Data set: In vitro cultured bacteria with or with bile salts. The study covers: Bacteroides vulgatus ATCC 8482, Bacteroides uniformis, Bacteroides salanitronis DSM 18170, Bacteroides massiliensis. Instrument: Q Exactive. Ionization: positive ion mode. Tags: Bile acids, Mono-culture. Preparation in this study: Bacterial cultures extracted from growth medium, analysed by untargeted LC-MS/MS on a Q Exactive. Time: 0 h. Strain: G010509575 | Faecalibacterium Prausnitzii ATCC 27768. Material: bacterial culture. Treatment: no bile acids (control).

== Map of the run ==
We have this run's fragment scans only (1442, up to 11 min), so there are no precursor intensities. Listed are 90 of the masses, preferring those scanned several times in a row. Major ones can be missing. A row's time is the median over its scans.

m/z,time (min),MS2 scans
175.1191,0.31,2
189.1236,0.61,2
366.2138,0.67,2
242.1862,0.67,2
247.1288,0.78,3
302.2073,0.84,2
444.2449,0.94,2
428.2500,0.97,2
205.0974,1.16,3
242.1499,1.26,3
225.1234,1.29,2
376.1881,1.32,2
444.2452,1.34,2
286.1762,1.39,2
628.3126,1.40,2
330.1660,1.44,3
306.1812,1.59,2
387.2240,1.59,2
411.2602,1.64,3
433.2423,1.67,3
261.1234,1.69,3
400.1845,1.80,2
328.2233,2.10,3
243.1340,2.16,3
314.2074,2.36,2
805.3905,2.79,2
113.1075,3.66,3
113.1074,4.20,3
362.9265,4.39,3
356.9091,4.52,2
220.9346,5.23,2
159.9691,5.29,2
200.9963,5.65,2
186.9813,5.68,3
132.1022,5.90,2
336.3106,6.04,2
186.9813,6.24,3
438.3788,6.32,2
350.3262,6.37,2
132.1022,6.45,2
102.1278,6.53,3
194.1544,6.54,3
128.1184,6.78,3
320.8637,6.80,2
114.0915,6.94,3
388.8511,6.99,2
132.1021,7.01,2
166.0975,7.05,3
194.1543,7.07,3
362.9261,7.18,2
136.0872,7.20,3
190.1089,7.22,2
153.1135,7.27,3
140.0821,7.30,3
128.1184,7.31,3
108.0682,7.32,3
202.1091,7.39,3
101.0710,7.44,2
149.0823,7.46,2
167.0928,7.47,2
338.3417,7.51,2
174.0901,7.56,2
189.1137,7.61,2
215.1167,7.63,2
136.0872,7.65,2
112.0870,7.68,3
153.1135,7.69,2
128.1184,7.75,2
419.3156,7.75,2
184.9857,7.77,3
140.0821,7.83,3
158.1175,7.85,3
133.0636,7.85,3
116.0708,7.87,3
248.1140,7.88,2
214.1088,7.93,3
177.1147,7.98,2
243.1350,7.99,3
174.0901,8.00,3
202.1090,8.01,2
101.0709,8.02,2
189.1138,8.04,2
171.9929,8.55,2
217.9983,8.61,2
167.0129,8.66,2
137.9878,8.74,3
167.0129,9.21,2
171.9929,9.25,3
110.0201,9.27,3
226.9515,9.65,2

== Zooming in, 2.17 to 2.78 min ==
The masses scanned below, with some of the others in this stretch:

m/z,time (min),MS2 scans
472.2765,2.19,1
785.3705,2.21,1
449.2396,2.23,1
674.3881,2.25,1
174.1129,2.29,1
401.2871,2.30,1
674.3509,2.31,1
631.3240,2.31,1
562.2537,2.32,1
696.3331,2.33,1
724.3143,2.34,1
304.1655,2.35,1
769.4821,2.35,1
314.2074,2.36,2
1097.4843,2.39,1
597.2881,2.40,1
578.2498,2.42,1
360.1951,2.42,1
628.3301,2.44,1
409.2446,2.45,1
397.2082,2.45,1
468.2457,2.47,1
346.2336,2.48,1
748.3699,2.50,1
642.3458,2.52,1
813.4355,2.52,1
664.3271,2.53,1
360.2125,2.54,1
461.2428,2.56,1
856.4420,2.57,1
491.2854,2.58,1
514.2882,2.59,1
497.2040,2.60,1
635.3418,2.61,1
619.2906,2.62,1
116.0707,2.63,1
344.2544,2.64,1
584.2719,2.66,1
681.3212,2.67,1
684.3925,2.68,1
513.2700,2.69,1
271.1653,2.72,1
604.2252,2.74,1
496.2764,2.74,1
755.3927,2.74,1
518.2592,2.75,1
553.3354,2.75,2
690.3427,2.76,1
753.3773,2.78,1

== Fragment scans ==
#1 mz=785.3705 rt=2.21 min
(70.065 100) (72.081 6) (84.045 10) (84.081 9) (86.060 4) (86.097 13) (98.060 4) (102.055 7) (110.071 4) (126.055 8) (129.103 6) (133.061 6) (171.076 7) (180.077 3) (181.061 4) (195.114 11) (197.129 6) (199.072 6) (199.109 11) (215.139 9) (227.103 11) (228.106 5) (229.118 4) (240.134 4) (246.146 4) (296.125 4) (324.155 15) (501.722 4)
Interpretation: Likely formula C33H52N8O14 ([M+H]+, ion C33H53N8O14+).
Peak formulas, by exact mass:
- 324.155 = C15H22N3O5+
- 240.134 = C11H18N3O3+
- 229.118 = C10H17N2O4+
- 227.103 = C10H15N2O4+
- 215.139 = C10H19N2O3+
- 199.109 = C9H15N2O3+
- 197.129 = C10H17N2O2+
- 195.114 = C10H15N2O2+
- 171.076 = C7H11N2O3+
- 133.061 = C4H9N2O3+
- 129.103 = C6H13N2O+
- 126.055 = C6H8NO2+
- 102.055 = C4H8NO2+
- 86.097 = C5H12N+
- 86.060 = C4H8NO+
- 84.081 = C5H10N+
- 84.045 = C4H6NO+
- 72.081 = C4H10N+
- 70.065 = C4H8N+
Ranked candidates for C33H52N8O14 [M+H]+:
- CC(C)CC(NC(=O)C(CCC(=O)O)NC(=O)C1CCCN1C(=O)C1CCCN1C(=O)C(CO)NC(=O)C(N)CCC(=O)O)C(=O)NC(CC(N)=O)C(=O)O (in silico) 0.10
- CCC(C)C(NC(=O)C(CCC(=O)O)NC(=O)C1CCCN1C(=O)C1CCCN1C(=O)C(CO)NC(=O)C(N)CCC(=O)O)C(=O)NC(CC(N)=O)C(=O)O (in silico) 0.04
- not listed 0.86

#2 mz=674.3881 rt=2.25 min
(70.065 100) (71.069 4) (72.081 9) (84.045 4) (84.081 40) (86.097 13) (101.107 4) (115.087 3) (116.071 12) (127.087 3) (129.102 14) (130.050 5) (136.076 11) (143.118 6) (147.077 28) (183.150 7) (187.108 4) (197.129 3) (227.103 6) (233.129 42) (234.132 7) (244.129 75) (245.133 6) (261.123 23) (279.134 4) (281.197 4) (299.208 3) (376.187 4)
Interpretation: Likely formula C33H51N7O8 ([M+H]+, ion C33H52N7O8+).
Peak formulas, by exact mass:
- 279.134 = C14H19N2O4+
- 261.123 = C14H17N2O3+
- 244.129 = C10H18N3O4+
- 233.129 = C13H17N2O2+
- 227.103 = C10H15N2O4+
- 183.150 = C10H19N2O+
- 147.077 = C5H11N2O3+
- 143.118 = C7H15N2O+
- 136.076 = C8H10NO+
- 130.050 = C5H8NO3+
- 129.102 = C6H13N2O+
- 116.071 = C5H10NO2+
- 86.097 = C5H12N+
- 84.081 = C5H10N+
- 72.081 = C4H10N+
- 70.065 = C4H8N+
Ranked candidates for C33H51N7O8 [M+H]+:
- CC(NC(=O)C(N)CCCCN)C(=O)NC(C(=O)N1CCCC1C(=O)NC(Cc1ccc(O)cc1)C(=O)N1CCCC1C(=O)O)C(C)C (in silico) 0.13
- not listed 0.87

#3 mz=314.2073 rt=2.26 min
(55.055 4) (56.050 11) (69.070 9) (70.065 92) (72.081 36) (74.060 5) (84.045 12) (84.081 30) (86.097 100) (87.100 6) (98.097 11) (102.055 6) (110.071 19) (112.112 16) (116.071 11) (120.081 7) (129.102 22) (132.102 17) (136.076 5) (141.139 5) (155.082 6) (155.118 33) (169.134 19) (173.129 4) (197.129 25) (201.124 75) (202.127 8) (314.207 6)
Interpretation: Ion formula C15H28N3O4+; adduct and structure open. This ion alone may not settle the call.
Peak formulas, by exact mass:
- 314.207 = C15H28N3O4+ (precursor)
- 201.124 = C9H17N2O3+
- 197.129 = C10H17N2O2+
- 169.134 = C9H17N2O+
- 155.118 = C8H15N2O+
- 155.082 = C7H11N2O2+
- 141.139 = C8H17N2+
- 136.076 = C8H10NO+
- 132.102 = C6H14NO2+
- 129.102 = C6H13N2O+
- 120.081 = C8H10N+
- 116.071 = C5H10NO2+
- 112.112 = C7H14N+
- 110.071 = C5H8N3+
- 102.055 = C4H8NO2+
- 98.097 = C6H12N+
- 86.097 = C5H12N+
- 84.081 = C5H10N+
- 84.045 = C4H6NO+
- 74.060 = C3H8NO+
- 72.081 = C4H10N+
- 70.065 = C4H8N+
- 69.070 = C5H9+
- 56.050 = C3H6N+
- 55.055 = C4H7+

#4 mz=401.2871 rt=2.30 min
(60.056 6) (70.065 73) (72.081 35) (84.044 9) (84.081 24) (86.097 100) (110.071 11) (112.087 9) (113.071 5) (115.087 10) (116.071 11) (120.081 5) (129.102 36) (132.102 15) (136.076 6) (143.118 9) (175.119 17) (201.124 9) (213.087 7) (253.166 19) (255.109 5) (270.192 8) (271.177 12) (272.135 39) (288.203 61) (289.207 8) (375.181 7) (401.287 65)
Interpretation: Tentatively Ile-Arg-Leu, CCC(C)C(N)C(=O)NC(CCCN=C(N)N)C(=O)NC(CC(C)C)C(=O)O or a related isomer (C18H36N6O4, [M+H]+).
Peak formulas, by exact mass:
- 401.287 = C18H37N6O4+ (precursor)
- 288.203 = C12H26N5O3+
- 272.135 = C10H18N5O4+
- 271.177 = C12H23N4O3+
- 270.192 = C12H24N5O2+
- 253.166 = C12H21N4O2+
- 213.087 = C9H13N2O4+
- 201.124 = C9H17N2O3+
- 175.119 = C6H15N4O2+
- 143.118 = C7H15N2O+
- 136.076 = C8H10NO+
- 132.102 = C6H14NO2+
- 129.102 = C6H13N2O+
- 120.081 = C8H10N+
- 116.071 = C5H10NO2+
- 115.087 = C5H11N2O+
- 113.071 = C5H9N2O+
- 112.087 = C5H10N3+
- 110.071 = C5H8N3+
- 86.097 = C5H12N+
- 84.081 = C5H10N+
- 84.044 = C4H6NO+
- 72.081 = C4H10N+
- 70.065 = C4H8N+

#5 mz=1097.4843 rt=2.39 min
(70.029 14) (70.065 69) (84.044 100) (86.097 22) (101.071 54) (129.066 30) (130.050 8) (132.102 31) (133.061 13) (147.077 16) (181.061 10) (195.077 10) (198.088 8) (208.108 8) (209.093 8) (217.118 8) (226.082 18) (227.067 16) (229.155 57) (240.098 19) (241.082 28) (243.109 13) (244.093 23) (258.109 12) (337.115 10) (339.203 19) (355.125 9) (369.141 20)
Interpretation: Fragments with one fitting formula: 147.077 C5H11N2O3+, 132.102 C6H14NO2+, 130.050 C5H8NO3+, 129.066 C5H9N2O2+, 101.071 C4H9N2O+, 86.097 C5H12N+, 84.044 C4H6NO+, 70.065 C4H8N+, 70.029 C3H4NO+. Often a marker: 86.097 (leucine or isoleucine immonium), 84.044 (glutamate or glutamine fragment), 70.065 (proline immonium); isomers are possible.

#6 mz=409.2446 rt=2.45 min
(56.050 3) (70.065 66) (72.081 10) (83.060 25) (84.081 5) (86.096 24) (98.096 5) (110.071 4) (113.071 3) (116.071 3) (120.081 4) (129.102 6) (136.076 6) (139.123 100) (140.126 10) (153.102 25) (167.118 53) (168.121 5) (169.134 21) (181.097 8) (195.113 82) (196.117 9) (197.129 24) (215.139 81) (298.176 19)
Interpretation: Likely formula C20H32N4O5 ([M+H]+, ion C20H33N4O5+).
Peak formulas, by exact mass:
- 298.176 = C14H24N3O4+
- 215.139 = C10H19N2O3+
- 197.129 = C10H17N2O2+
- 195.113 = C10H15N2O2+
- 181.097 = C9H13N2O2+
- 169.134 = C9H17N2O+
- 167.118 = C9H15N2O+
- 153.102 = C8H13N2O+
- 139.123 = C8H15N2+
- 136.076 = C8H10NO+
- 129.102 = C6H13N2O+
- 120.081 = C8H10N+
- 110.071 = C5H8N3+
- 98.096 = C6H12N+
- 86.096 = C5H12N+
- 84.081 = C5H10N+
- 83.060 = C4H7N2+
- 72.081 = C4H10N+
- 70.065 = C4H8N+
Ranked candidates for C20H32N4O5 [M+H]+:
- CC(C)C(NC(=O)C1CCCN1C(=O)C1CCCN1C(=O)C1CCCN1)C(=O)O (in silico) 0.08
- CC(C)C(NC(=O)C1CCCN1C(=O)C1CCCN1)C(=O)N1CCCC1C(=O)O (in silico) 0.05
- not listed 0.87

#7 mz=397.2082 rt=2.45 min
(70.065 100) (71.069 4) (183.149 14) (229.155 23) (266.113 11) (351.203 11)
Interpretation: Likely formula C18H28N4O6 ([M+H]+, ion C18H29N4O6+). Class: Polypeptides.
Peak formulas, by exact mass:
- 351.203 = C17H27N4O4+
- 266.113 = C12H16N3O4+
- 229.155 = C11H21N2O3+
- 183.149 = C10H19N2O+
- 70.065 = C4H8N+
Ranked candidates for C18H28N4O6 [M+H]+:
- CCC(C)C(NC(=O)C1CCCN1C(=O)CNC(=O)C1CCC(=O)N1)C(=O)O (in silico) 0.11
- CC(C)CC(NC(=O)C1CCCN1C(=O)CNC(=O)C1CCC(=O)N1)C(=O)O (in silico) 0.03
- not listed 0.86

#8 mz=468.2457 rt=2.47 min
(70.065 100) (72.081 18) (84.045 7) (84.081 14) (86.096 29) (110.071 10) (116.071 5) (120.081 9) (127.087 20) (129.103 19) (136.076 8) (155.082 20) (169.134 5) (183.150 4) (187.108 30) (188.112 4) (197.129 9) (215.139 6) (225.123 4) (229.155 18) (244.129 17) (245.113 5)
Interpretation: Ion formula C21H34N5O7+; adduct and structure open.
Peak formulas, by exact mass:
- 245.113 = C10H17N2O5+
- 244.129 = C10H18N3O4+
- 229.155 = C11H21N2O3+
- 215.139 = C10H19N2O3+
- 197.129 = C10H17N2O2+
- 187.108 = C8H15N2O3+
- 169.134 = C9H17N2O+
- 155.082 = C7H11N2O2+
- 136.076 = C8H10NO+
- 129.103 = C6H13N2O+
- 127.087 = C6H11N2O+
- 120.081 = C8H10N+
- 116.071 = C5H10NO2+
- 110.071 = C5H8N3+
- 86.096 = C5H12N+
- 84.081 = C5H10N+
- 84.045 = C4H6NO+
- 72.081 = C4H10N+
- 70.065 = C4H8N+

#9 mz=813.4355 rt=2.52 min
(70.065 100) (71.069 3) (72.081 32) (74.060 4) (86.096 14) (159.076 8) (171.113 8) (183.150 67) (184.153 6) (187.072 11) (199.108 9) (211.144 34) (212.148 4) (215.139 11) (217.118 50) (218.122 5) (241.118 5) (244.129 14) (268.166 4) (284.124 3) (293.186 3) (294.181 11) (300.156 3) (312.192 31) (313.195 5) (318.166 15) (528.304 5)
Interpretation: Likely formula C36H60N8O13 ([M+H]+, ion C36H61N8O13+).
Peak formulas, by exact mass:
- 318.166 = C13H24N3O6+
- 312.192 = C15H26N3O4+
- 294.181 = C15H24N3O3+
- 268.166 = C13H22N3O3+
- 244.129 = C10H18N3O4+
- 241.118 = C11H17N2O4+
- 217.118 = C9H17N2O4+
- 215.139 = C10H19N2O3+
- 211.144 = C11H19N2O2+
- 199.108 = C9H15N2O3+
- 187.072 = C7H11N2O4+
- 183.150 = C10H19N2O+
- 171.113 = C8H15N2O2+
- 159.076 = C6H11N2O3+
- 86.096 = C5H12N+
- 72.081 = C4H10N+
- 70.065 = C4H8N+

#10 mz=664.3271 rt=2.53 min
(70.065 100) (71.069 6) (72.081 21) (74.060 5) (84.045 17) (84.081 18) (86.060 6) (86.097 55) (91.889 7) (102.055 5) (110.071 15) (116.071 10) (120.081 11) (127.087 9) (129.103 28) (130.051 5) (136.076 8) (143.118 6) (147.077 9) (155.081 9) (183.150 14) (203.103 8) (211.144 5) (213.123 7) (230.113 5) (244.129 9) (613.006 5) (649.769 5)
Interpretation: Likely formula C28H47N7O10 ([M+Na]+, ion C28H47N7NaO10+). This ion alone may not settle the call.
Peak formulas, by exact mass:
- 244.129 = C10H18N3O4+
- 213.123 = C10H17N2O3+
- 211.144 = C11H19N2O2+
- 203.103 = C8H15N2O4+
- 183.150 = C10H19N2O+
- 155.081 = C7H11N2O2+
- 147.077 = C5H11N2O3+
- 143.118 = C7H15N2O+
- 136.076 = C8H10NO+
- 130.051 = C5H8NO3+
- 129.103 = C6H13N2O+
- 127.087 = C6H11N2O+
- 120.081 = C8H10N+
- 116.071 = C5H10NO2+
- 110.071 = C5H8N3+
- 102.055 = C4H8NO2+
- 86.097 = C5H12N+
- 86.060 = C4H8NO+
- 84.081 = C5H10N+
- 84.045 = C4H6NO+
- 74.060 = C3H8NO+
- 72.081 = C4H10N+
- 70.065 = C4H8N+

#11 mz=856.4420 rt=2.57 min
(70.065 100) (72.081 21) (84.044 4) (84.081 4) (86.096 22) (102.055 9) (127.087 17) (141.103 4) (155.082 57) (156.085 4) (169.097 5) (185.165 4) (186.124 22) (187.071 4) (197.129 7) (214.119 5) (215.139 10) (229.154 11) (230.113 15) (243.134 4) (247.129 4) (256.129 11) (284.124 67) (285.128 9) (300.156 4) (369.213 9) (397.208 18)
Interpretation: Ion formula C37H62N9O14+; adduct and structure open.
Peak formulas, by exact mass:
- 284.124 = C12H18N3O5+
- 256.129 = C11H18N3O4+
- 243.134 = C11H19N2O4+
- 230.113 = C9H16N3O4+
- 229.154 = C11H21N2O3+
- 215.139 = C10H19N2O3+
- 214.119 = C9H16N3O3+
- 197.129 = C10H17N2O2+
- 187.071 = C7H11N2O4+
- 186.124 = C8H16N3O2+
- 185.165 = C10H21N2O+
- 169.097 = C8H13N2O2+
- 155.082 = C7H11N2O2+
- 141.103 = C7H13N2O+
- 127.087 = C6H11N2O+
- 102.055 = C4H8NO2+
- 86.096 = C5H12N+
- 72.081 = C4H10N+
- 70.065 = C4H8N+

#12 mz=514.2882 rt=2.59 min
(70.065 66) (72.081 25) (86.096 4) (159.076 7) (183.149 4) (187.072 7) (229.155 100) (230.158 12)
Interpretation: Ion formula C23H40N5O8+; adduct and structure open.
Peak formulas, by exact mass:
- 229.155 = C11H21N2O3+
- 187.072 = C7H11N2O4+
- 159.076 = C6H11N2O3+
- 72.081 = C4H10N+
- 70.065 = C4H8N+

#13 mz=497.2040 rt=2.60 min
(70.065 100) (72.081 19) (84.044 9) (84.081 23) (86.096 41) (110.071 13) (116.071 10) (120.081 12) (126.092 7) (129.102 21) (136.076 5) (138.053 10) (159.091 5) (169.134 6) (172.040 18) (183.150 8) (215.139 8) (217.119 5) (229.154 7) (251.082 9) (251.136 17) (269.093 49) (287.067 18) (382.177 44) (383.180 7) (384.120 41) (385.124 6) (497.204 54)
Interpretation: Likely formula C20H34N4O7S ([M+Na]+, ion C20H34N4NaO7S+).
Peak formulas, by exact mass:
- 497.204 = C20H34N4NaO7S+ (precursor)
- 384.120 = C14H23N3NaO6S+
- 382.177 = C16H29N3NaO4S+
- 287.067 = C9H16N2NaO5S+
- 251.136 = C11H20N2NaO3+
- 229.154 = C11H21N2O3+
- 217.119 = C9H17N2O4+
- 215.139 = C10H19N2O3+
- 183.150 = C10H19N2O+
- 169.134 = C9H17N2O+
- 159.091 = C10H11N2+
- 138.053 = C5H9NNaO2+
- 136.076 = C8H10NO+
- 129.102 = C6H13N2O+
- 126.092 = C7H12NO+
- 120.081 = C8H10N+
- 116.071 = C5H10NO2+
- 110.071 = C5H8N3+
- 86.096 = C5H12N+
- 84.081 = C5H10N+
- 84.044 = C4H6NO+
- 72.081 = C4H10N+
- 70.065 = C4H8N+

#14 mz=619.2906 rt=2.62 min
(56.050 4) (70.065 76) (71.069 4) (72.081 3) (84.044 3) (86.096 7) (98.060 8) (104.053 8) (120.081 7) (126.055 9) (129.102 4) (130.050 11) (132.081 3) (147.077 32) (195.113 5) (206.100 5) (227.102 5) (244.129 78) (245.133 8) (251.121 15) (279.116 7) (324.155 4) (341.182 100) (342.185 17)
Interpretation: Likely formula C29H42N6O7S ([M+H]+, ion C29H43N6O7S+).
Peak formulas, by exact mass:
- 341.182 = C15H25N4O5+
- 324.155 = C15H22N3O5+
- 279.116 = C14H19N2O2S+
- 251.121 = C13H19N2OS+
- 244.129 = C10H18N3O4+
- 227.102 = C10H15N2O4+
- 206.100 = C12H16NS+
- 195.113 = C10H15N2O2+
- 147.077 = C5H11N2O3+
- 130.050 = C5H8NO3+
- 126.055 = C6H8NO2+
- 120.081 = C8H10N+
- 104.053 = C4H10NS+
- 98.060 = C5H8NO+
- 86.096 = C5H12N+
- 70.065 = C4H8N+
Ranked candidates for C29H42N6O7S [M+H]+:
- CSCCC(N)C(=O)NC(Cc1ccccc1)C(=O)N1CCCC1C(=O)N1CCCC1C(=O)NC(CCC(N)=O)C(=O)O (in silico) 0.23
- not listed 0.77

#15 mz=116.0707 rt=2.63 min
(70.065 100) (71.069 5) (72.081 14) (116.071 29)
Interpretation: Ion formula C5H10NO2+; adduct and structure open. Possibly formed in the source.
Peak formulas, by exact mass:
- 116.071 = C5H10NO2+ (precursor)
- 72.081 = C4H10N+
- 70.065 = C4H8N+

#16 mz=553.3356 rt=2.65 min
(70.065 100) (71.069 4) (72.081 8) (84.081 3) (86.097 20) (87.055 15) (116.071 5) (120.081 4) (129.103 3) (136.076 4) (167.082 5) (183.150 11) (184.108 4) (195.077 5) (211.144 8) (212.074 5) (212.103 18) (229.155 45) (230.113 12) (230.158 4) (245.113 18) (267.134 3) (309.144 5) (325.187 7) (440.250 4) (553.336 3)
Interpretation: Likely formula C26H44N6O7 ([M+H]+, ion C26H45N6O7+).
Peak formulas, by exact mass:
- 553.336 = C26H45N6O7+ (precursor)
- 325.187 = C15H25N4O4+
- 309.144 = C15H21N2O5+
- 245.113 = C10H17N2O5+
- 230.113 = C9H16N3O4+
- 229.155 = C11H21N2O3+
- 212.103 = C9H14N3O3+
- 211.144 = C11H19N2O2+
- 195.077 = C9H11N2O3+
- 183.150 = C10H19N2O+
- 167.082 = C8H11N2O2+
- 120.081 = C8H10N+
- 116.071 = C5H10NO2+
- 87.055 = C3H7N2O+
- 86.097 = C5H12N+
- 72.081 = C4H10N+
- 70.065 = C4H8N+

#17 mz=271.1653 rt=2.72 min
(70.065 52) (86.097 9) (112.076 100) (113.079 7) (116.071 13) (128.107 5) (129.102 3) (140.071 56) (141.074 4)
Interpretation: Likely formula C13H22N2O4 ([M+H]+, ion C13H23N2O4+).
Peak formulas, by exact mass:
- 140.071 = C7H10NO2+
- 128.107 = C7H14NO+
- 116.071 = C5H10NO2+
- 112.076 = C6H10NO+
- 86.097 = C5H12N+
- 70.065 = C4H8N+

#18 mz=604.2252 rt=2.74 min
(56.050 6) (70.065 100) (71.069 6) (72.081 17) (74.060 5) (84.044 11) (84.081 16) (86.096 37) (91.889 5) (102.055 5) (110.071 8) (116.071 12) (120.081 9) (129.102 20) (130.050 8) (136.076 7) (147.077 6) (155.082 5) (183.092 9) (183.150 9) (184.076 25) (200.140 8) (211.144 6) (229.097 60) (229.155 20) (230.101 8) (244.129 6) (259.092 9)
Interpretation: Fragments with one fitting formula: 147.077 C5H11N2O3+, 136.076 C8H10NO+, 130.050 C5H8NO3+, 129.102 C6H13N2O+, 120.081 C8H10N+, 116.071 C5H10NO2+, 110.071 C5H8N3+, 86.096 C5H12N+, 84.081 C5H10N+, 84.044 C4H6NO+, 72.081 C4H10N+, 70.065 C4H8N+, 56.050 C3H6N+. Often a marker: 84.081 (lysine or pipecolate immonium), 70.065 (proline immonium); isomers are possible.

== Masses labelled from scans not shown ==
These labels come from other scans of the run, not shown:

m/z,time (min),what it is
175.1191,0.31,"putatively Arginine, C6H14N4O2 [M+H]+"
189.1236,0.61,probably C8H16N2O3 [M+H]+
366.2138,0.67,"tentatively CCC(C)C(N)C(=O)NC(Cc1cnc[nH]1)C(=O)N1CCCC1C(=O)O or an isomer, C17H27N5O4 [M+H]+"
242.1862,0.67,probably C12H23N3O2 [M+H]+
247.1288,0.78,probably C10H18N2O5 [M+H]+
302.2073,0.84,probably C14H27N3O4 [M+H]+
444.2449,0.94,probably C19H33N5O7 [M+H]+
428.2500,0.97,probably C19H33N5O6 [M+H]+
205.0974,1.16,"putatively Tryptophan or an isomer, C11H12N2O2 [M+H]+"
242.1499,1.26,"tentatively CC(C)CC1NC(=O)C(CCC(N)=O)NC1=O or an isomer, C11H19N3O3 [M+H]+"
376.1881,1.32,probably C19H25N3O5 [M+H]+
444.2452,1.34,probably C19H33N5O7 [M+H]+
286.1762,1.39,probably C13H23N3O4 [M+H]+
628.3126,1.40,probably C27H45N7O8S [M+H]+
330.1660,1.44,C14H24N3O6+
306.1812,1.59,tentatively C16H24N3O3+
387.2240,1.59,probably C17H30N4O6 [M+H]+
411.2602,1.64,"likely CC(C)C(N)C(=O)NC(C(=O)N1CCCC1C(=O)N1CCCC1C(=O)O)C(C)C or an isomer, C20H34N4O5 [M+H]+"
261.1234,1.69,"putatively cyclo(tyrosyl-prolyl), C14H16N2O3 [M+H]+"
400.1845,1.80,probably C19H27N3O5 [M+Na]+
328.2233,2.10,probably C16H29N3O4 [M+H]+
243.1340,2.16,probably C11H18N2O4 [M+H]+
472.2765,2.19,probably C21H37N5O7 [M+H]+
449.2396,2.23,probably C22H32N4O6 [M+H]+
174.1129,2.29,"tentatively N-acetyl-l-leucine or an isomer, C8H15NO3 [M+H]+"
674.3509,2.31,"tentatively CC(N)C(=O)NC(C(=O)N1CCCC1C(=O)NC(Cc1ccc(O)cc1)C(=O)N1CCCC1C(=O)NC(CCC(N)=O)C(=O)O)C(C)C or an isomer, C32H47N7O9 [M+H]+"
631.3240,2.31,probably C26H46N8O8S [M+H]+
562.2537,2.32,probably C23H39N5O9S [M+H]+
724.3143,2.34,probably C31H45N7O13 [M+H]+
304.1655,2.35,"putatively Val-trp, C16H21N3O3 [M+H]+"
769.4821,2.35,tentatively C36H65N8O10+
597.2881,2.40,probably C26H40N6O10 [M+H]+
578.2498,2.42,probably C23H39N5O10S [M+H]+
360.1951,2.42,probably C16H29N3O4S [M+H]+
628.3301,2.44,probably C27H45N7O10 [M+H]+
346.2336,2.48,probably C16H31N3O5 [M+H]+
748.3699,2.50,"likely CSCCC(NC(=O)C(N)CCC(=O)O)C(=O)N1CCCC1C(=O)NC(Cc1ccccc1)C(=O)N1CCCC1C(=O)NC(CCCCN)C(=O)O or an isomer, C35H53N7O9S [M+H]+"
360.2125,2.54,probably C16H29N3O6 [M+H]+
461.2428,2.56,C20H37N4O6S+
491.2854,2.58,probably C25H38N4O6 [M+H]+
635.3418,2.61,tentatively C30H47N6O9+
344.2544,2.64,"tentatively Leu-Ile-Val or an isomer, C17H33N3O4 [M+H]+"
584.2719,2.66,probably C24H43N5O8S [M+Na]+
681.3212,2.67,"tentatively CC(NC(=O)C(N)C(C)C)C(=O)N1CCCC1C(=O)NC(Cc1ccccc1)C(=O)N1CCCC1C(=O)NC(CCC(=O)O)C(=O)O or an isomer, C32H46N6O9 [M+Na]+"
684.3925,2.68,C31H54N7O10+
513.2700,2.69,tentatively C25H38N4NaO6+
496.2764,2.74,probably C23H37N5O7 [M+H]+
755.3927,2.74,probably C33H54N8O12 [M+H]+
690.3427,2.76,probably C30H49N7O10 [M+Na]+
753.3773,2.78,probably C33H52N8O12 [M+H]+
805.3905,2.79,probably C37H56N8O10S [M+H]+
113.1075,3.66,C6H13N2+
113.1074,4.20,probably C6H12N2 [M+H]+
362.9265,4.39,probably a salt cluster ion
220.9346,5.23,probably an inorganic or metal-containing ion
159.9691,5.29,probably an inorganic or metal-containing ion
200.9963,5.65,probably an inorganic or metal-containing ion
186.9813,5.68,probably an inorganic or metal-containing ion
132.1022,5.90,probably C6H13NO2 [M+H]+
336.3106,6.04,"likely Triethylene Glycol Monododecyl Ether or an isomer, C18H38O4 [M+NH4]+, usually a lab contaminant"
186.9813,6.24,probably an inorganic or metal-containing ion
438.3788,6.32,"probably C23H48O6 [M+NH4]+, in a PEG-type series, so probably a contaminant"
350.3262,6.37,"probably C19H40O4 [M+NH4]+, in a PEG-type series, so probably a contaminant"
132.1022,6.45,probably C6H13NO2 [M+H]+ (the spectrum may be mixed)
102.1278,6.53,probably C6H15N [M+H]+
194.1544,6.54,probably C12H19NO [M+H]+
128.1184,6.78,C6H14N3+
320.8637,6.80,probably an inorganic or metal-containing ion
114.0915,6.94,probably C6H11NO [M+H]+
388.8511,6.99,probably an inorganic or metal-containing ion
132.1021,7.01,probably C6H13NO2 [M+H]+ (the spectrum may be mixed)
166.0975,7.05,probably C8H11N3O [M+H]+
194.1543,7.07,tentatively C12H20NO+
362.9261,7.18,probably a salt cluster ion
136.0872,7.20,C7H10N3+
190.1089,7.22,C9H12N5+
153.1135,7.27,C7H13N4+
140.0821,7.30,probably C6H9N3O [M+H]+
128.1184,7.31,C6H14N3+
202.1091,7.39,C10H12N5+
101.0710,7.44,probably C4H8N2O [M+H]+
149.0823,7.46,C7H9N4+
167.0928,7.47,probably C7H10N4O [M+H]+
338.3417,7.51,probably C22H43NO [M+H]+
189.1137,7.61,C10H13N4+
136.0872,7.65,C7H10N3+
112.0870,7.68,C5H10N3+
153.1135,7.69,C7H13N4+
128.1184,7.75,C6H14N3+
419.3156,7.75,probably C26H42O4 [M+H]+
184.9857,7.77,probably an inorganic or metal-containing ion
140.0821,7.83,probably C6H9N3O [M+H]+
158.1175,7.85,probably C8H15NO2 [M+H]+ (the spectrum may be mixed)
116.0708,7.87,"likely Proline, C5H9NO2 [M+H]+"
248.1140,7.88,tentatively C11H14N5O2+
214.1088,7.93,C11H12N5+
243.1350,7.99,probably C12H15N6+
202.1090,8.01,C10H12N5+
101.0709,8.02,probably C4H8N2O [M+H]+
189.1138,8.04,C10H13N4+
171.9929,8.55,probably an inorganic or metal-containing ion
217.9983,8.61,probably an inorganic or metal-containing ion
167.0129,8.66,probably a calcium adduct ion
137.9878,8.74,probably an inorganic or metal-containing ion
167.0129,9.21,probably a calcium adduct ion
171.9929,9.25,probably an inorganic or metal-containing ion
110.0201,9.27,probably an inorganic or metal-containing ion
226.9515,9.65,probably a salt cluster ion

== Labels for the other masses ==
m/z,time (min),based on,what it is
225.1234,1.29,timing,probably [M+H-NH3]+ of the molecule that gives 242.1499 (tentatively CC(C)CC1NC(=O)C(CCC(N)=O)NC1=O or an isomer)
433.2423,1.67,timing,probably [M+Na]+ of the molecule that gives 411.2602 (C20H34N4O5)
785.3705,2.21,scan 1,probably C33H52N8O14 [M+H]+
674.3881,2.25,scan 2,probably C33H51N7O8 [M+H]+
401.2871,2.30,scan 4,"tentatively Ile-Arg-Leu or an isomer, C18H36N6O4 [M+H]+"
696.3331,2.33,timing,probably [M+Na]+ of the molecule that gives 674.3509 (C32H47N7O9)
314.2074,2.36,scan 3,probably C15H28N3O4+
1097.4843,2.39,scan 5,unknown
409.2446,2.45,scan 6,probably C20H32N4O5 [M+H]+
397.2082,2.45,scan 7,probably C18H28N4O6 [M+H]+
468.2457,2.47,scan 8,C21H34N5O7+
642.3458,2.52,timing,probably [M+H]+ of the molecule that gives 664.3271 (C28H47N7O10)
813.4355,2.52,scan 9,probably C36H60N8O13 [M+H]+
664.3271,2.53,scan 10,probably C28H47N7O10 [M+Na]+
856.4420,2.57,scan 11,C37H62N9O14+
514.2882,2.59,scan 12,C23H40N5O8+
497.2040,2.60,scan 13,probably C20H34N4O7S [M+Na]+
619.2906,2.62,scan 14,probably C29H42N6O7S [M+H]+
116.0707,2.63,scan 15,C5H10NO2+
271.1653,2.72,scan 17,probably C13H22N2O4 [M+H]+
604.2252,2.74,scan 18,unknown
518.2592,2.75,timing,probably [M+Na]+ of the molecule that gives 496.2764 (C23H37N5O7)
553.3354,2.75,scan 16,probably C26H44N6O7 [M+H]+
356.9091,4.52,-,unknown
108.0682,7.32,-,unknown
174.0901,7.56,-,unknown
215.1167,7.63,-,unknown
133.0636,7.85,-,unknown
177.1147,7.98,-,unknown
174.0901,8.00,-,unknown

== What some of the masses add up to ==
- At 1.26 min, 2 masses probably come from one molecule, tentatively CC(C)CC1NC(=O)C(CCC(N)=O)NC1=O or an isomer (C11H19N3O3): 242.1499 [M+H]+ and 225.1234 [M+H-NH3]+.
- At 1.64 min, 2 masses probably come from one molecule, likely CC(C)C(N)C(=O)NC(C(=O)N1CCCC1C(=O)N1CCCC1C(=O)O)C(C)C or an isomer (C20H34N4O5): 411.2602 [M+H]+ and 433.2423 [M+Na]+.
- At 2.31 min, 2 masses probably come from one molecule, tentatively CC(N)C(=O)NC(C(=O)N1CCCC1C(=O)NC(Cc1ccc(O)cc1)C(=O)N1CCCC1C(=O)NC(CCC(N)=O)C(=O)O)C(C)C or an isomer (C32H47N7O9): 674.3509 [M+H]+ and 696.3331 [M+Na]+.
- At 2.53 min, 2 masses probably come from one molecule, C28H47N7O10: 664.3271 [M+Na]+ and 642.3458 [M+H]+.
- At 2.74 min, 2 masses probably come from one molecule, C23H37N5O7: 496.2764 [M+H]+ and 518.2592 [M+Na]+.